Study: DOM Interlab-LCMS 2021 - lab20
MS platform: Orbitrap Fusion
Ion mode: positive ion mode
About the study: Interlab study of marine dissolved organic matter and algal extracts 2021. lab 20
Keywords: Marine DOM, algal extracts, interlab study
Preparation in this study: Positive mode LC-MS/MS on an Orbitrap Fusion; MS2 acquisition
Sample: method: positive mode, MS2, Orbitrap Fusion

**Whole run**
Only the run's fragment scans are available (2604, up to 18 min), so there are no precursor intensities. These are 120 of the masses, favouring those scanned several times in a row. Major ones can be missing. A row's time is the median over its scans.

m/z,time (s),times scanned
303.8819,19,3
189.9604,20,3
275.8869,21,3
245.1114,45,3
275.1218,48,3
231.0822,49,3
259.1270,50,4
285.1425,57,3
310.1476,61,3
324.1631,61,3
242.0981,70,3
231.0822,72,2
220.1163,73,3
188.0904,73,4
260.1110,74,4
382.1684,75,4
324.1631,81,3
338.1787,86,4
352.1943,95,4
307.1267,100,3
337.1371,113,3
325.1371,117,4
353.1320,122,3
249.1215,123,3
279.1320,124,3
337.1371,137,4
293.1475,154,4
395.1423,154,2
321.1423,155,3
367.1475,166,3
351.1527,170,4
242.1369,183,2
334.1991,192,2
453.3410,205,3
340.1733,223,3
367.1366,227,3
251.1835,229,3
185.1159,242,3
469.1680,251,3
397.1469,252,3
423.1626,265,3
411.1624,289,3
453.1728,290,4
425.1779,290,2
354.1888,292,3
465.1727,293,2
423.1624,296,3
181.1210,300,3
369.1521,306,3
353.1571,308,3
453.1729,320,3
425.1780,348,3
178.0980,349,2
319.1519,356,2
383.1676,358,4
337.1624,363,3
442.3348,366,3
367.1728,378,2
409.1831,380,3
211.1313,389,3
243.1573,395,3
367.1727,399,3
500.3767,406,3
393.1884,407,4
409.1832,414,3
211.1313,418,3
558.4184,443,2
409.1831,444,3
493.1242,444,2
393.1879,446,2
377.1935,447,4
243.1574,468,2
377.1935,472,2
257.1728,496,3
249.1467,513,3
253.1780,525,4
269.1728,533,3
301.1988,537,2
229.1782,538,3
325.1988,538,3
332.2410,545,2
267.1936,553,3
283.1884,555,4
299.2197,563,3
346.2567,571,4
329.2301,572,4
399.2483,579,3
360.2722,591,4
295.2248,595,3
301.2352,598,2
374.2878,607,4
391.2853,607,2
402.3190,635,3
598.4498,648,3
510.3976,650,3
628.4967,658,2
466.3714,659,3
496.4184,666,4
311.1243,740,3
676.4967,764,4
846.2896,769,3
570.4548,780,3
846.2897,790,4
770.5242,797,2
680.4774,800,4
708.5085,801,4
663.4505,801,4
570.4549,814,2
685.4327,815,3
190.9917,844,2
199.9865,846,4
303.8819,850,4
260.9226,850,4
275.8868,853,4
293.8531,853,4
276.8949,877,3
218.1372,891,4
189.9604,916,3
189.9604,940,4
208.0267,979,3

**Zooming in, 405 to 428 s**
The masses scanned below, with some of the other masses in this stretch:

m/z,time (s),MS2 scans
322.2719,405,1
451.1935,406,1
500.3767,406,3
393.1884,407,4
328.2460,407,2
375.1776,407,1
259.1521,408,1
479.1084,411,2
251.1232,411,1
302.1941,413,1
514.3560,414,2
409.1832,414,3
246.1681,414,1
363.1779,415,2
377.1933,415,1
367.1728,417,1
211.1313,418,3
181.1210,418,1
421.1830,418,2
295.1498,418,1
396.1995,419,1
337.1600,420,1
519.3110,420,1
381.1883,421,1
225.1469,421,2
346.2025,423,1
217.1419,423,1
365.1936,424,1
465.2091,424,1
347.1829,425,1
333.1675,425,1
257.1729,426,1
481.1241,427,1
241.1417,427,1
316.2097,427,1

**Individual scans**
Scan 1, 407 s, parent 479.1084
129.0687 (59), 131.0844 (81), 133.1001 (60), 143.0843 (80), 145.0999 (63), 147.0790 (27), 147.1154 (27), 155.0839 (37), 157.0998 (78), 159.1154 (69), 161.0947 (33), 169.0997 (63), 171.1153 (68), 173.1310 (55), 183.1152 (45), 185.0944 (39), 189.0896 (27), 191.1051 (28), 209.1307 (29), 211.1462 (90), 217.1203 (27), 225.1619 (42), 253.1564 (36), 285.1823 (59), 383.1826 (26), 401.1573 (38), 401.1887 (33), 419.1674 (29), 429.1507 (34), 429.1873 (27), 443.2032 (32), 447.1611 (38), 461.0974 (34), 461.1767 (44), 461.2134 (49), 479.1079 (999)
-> Neutral losses: H2O to 461.0974. Ranked ion formulas (unconfirmed): C29H19O7+, score 0.64; C21H23N2O9S+, score 0.32. Assuming C29H19O7+: assigned product ions: 461.0974 C29H17O6+, 129.0687 C10H9+. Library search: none.

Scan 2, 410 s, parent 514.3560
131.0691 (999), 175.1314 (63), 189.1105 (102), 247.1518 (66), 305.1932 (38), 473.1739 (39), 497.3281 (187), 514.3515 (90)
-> Neutral losses: NH3 to 497.3281. Assigned product ions: 497.3281 C24H49O10+, 247.1518 C12H23O5+, 189.1105 C9H17O4+, 131.0691 C6H11O3+. Tentative composition C24H52NO10+.
Structure candidates for C24H48O10 [M+NH4]+, most likely first: CC(O)COC(C)COC(C)COC(C)COC(C)COC(C)COC(C)COC(C)C(=O)O (in silico), p=0.12; other, p=0.88

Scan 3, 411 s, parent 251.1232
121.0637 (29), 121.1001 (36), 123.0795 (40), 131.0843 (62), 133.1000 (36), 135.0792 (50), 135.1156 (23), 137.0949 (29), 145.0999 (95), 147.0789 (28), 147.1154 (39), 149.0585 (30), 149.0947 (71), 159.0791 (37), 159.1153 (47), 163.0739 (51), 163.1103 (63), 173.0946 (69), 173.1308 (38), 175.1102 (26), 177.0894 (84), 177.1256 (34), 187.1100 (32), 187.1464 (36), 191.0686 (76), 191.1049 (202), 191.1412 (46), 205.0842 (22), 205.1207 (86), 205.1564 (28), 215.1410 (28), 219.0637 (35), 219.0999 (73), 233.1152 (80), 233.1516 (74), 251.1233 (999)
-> Ion C12H20NaO4+, likely [M+Na]+ of C12H20O4; structure open. This ion alone may not settle the call.

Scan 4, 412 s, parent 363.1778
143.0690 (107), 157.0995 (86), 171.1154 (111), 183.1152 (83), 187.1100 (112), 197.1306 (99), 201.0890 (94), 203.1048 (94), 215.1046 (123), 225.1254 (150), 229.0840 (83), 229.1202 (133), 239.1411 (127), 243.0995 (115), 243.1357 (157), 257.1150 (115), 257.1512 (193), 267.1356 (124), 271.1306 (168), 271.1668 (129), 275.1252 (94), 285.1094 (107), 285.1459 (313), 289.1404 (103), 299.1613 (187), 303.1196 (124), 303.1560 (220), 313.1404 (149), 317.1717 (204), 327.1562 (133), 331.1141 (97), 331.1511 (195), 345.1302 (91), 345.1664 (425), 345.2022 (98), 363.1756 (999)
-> Fragment formulas: 345.1664 C20H25O5+, 317.1717 C19H25O4+, 303.1560 C18H23O4+, 285.1459 C18H21O3+. Ion formula C20H27O6+; adduct and structure open.

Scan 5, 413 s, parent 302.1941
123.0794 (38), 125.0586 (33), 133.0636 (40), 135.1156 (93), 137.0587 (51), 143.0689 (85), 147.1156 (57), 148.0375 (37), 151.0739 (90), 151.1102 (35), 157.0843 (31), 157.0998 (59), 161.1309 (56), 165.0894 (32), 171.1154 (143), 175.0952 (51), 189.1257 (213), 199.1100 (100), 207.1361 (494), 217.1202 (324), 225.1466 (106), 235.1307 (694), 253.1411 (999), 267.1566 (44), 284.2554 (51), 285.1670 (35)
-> Assigned ions: 253.1411 C14H21O4+, 235.1307 C14H19O3+, 207.1361 C13H19O2+. Ion formula C15H28NO5+; adduct and structure open.

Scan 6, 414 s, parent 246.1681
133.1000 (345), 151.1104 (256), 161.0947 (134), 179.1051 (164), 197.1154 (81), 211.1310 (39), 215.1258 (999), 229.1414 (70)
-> Comes out with scan 3, and together they fit one molecule, C12H20O4, as [M+Na]+ there and [M+NH4]+ here. That would make the ion C12H24NO4+.

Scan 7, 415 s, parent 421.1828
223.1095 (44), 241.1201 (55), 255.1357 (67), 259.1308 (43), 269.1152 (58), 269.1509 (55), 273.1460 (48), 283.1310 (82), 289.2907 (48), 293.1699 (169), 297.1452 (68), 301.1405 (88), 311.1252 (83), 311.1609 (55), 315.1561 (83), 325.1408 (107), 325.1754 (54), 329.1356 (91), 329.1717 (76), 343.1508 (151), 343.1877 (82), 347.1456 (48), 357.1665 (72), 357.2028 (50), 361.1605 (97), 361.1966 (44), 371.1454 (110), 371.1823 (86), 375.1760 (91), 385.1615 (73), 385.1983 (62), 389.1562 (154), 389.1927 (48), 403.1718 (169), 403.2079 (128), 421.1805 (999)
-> Neutral losses: H2O to 403.1718, CH4O to 389.1562, CH2O2 to 375.1760, C2H4O2 to 361.1605. Peaks explained: 403.1718 C22H27O7+, 389.1562 C21H25O7+, 343.1508 C20H23O5+. Ion C22H29O8+, likely [M+H]+ of C22H28O8; structure open.

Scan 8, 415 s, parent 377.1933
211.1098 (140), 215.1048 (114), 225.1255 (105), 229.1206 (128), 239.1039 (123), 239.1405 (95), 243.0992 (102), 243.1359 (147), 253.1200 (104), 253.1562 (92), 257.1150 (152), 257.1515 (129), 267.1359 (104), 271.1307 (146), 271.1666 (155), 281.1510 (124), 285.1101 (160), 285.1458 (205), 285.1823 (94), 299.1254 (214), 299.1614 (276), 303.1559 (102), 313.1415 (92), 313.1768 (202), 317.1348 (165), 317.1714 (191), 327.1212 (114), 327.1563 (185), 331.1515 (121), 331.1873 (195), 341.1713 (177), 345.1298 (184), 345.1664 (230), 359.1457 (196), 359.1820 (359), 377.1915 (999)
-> Peaks explained: 359.1820 C21H27O5+, 299.1614 C19H23O3+. Ion C21H29O6+, likely [M+H]+ of C21H28O6; structure open.

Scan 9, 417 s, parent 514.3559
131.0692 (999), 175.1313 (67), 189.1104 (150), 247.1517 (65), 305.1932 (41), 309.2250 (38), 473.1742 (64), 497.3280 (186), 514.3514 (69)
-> Neutral losses: NH3 to 497.3280. Fragment formulas: 497.3280 C24H49O10+, 131.0692 C6H11O3+. Tentative composition C24H52NO10+.
Structure candidates for C24H48O10 [M+NH4]+, most likely first: CC(O)COC(C)COC(C)COC(C)COC(C)COC(C)COC(C)COC(C)C(=O)O (in silico), p=0.12; other, p=0.88

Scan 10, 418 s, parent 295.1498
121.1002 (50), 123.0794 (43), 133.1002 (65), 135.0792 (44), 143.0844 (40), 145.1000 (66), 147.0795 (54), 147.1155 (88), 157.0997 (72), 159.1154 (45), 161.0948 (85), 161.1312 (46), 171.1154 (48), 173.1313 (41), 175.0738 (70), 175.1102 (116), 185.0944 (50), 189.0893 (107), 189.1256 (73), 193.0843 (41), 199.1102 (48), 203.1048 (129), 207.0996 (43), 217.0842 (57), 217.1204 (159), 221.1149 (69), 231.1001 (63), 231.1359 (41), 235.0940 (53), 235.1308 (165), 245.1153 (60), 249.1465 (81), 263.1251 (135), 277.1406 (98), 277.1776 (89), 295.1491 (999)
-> Low-mass fragments fit 171.1154 C13H15+, 157.0997 C12H13+, 145.1000 C11H13+, 133.1002 C10H13+, 121.1002 C9H13+. No formula scored well. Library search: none.

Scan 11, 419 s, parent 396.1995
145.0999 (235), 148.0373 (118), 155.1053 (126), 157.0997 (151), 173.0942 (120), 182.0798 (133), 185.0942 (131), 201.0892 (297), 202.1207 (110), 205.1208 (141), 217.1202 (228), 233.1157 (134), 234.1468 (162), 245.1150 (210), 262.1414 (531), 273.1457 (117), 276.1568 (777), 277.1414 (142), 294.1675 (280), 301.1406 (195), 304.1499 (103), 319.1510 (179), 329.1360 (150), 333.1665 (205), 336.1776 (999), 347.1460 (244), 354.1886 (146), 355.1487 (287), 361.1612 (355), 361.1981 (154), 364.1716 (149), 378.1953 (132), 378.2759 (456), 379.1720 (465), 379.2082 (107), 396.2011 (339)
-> Ion formula C20H30NO7+; adduct and structure open.

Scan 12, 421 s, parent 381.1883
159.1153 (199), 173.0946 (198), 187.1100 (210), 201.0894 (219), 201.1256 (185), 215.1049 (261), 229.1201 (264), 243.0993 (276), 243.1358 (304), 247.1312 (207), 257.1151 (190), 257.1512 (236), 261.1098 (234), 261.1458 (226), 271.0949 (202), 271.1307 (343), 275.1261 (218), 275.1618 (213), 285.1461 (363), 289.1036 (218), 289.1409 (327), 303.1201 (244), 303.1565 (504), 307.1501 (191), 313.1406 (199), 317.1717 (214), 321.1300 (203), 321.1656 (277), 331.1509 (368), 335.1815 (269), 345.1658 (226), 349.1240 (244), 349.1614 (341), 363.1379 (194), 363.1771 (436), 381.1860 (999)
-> Ion C20H29O7+, likely [M+H]+ of C20H28O7; structure open.

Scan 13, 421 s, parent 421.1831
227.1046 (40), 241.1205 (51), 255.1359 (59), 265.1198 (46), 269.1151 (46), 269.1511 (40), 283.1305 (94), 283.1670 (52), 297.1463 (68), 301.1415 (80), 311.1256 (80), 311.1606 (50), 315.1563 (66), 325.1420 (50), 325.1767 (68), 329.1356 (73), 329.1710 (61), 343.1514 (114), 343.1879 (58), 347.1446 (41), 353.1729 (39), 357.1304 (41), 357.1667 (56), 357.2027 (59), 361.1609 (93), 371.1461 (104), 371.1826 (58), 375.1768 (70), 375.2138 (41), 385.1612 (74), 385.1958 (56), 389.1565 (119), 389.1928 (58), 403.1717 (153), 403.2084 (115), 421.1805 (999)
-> Neutral losses: H2O to 403.1717, CH4O to 389.1565, 2 H2O to 385.1612, C2H4O2 to 361.1609. Fragments: 403.1717 C22H27O7+, 389.1565 C21H25O7+. Ion C22H29O8+, likely [M+H]+ of C22H28O8; structure open.

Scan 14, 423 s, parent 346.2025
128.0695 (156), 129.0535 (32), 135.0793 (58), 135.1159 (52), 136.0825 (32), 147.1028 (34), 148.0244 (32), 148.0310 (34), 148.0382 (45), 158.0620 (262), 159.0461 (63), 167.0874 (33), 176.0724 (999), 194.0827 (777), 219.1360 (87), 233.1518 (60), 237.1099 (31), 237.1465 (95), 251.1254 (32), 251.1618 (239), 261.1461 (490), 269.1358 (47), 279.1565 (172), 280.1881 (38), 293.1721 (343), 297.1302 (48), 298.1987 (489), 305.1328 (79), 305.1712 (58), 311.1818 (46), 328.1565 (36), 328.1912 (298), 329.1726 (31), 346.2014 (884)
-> Assigned ions: 298.1987 C16H28NO4+, 194.0827 C7H16NO3S+, 176.0724 C7H14NO2S+. Level 4: C17H31NO4S | [M+H]+.

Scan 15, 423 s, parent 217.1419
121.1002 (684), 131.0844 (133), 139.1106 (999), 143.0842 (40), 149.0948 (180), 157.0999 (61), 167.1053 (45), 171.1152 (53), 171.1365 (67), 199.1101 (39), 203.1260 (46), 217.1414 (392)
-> Fragment formulas: 149.0948 C10H13O+, 139.1106 C9H15O+, 121.1002 C9H13+. Tentatively 10-Methoxy-10-oxodecanoic acid, COC(=O)CCCCCCCCC(=O)O (C11H20O4, [M+H]+).
Structure candidates for C11H20O4 [M+H]+, most likely first: 10-Methoxy-10-oxodecanoic acid, COC(=O)CCCCCCCCC(=O)O, p=0.56; Undecanedioic acid, O=C(O)CCCCCCCCCC(=O)O, p=0.05; other, p=0.39

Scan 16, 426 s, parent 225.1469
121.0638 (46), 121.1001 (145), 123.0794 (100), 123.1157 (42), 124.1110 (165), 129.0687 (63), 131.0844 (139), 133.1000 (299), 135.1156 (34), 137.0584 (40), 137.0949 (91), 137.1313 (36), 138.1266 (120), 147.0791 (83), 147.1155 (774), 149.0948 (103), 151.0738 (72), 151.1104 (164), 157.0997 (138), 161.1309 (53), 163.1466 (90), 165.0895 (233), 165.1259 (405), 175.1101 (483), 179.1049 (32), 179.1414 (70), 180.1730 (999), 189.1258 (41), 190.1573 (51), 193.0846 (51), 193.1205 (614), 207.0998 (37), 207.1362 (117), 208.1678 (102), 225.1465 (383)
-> Neutral losses: H2O to 207.1362, CH4O to 193.1205, C2H4O2 to 165.1259. Assigned ions: 193.1205 C12H17O2+, 175.1101 C12H15O+, 147.1155 C11H15+. Ion formula C13H21O3+; adduct and structure open.

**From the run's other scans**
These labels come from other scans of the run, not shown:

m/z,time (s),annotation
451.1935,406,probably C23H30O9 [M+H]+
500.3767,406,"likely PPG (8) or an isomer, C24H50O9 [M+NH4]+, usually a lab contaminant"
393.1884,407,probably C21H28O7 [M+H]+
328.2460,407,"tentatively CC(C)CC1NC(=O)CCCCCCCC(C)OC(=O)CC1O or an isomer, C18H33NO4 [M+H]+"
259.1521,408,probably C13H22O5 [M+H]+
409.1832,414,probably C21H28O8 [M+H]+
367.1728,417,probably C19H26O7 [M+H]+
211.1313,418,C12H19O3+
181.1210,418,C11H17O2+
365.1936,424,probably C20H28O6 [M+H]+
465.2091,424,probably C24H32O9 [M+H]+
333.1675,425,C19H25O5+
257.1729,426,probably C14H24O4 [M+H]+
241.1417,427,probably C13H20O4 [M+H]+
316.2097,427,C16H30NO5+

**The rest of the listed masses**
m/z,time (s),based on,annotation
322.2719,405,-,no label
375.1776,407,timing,probably [M+H-H2O]+ of the molecule that gives 393.1884 (C21H28O7)
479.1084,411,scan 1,no label
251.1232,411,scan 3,probably C12H20O4 [M+Na]+
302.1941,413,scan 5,C15H28NO5+
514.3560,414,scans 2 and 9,tentatively C24H52NO10+
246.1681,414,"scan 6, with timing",probably [M+NH4]+ of the molecule that gives 251.1232 (C12H20O4)
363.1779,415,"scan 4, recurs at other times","C20H27O6+ (perhaps background, or a peak's tail)"
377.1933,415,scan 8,probably C21H28O6 [M+H]+
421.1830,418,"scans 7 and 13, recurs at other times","probably C22H28O8 [M+H]+ (perhaps background, or a peak's tail)"
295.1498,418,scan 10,no label
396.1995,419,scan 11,C20H30NO7+
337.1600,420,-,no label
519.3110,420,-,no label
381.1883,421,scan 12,probably C20H28O7 [M+H]+
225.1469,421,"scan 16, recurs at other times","C13H21O3+ (perhaps background, or a peak's tail)"
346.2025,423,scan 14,probably C17H31NO4S [M+H]+
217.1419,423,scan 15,"tentatively 10-Methoxy-10-oxodecanoic acid, C11H20O4 [M+H]+, usually a lab contaminant"
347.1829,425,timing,probably [M+H-H2O]+ of the molecule that gives 365.1936 (C20H28O6)
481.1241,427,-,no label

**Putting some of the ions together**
- At 407 s, 2 masses probably come from one molecule, C21H28O7: 393.1884 [M+H]+ and 375.1776 [M+H-H2O]+.
- At 411 s, 2 masses probably come from one molecule, C12H20O4: 251.1232 [M+Na]+ and 246.1681 [M+NH4]+.
- At 424 s, 2 masses probably come from one molecule, C20H28O6: 365.1936 [M+H]+ and 347.1829 [M+H-H2O]+.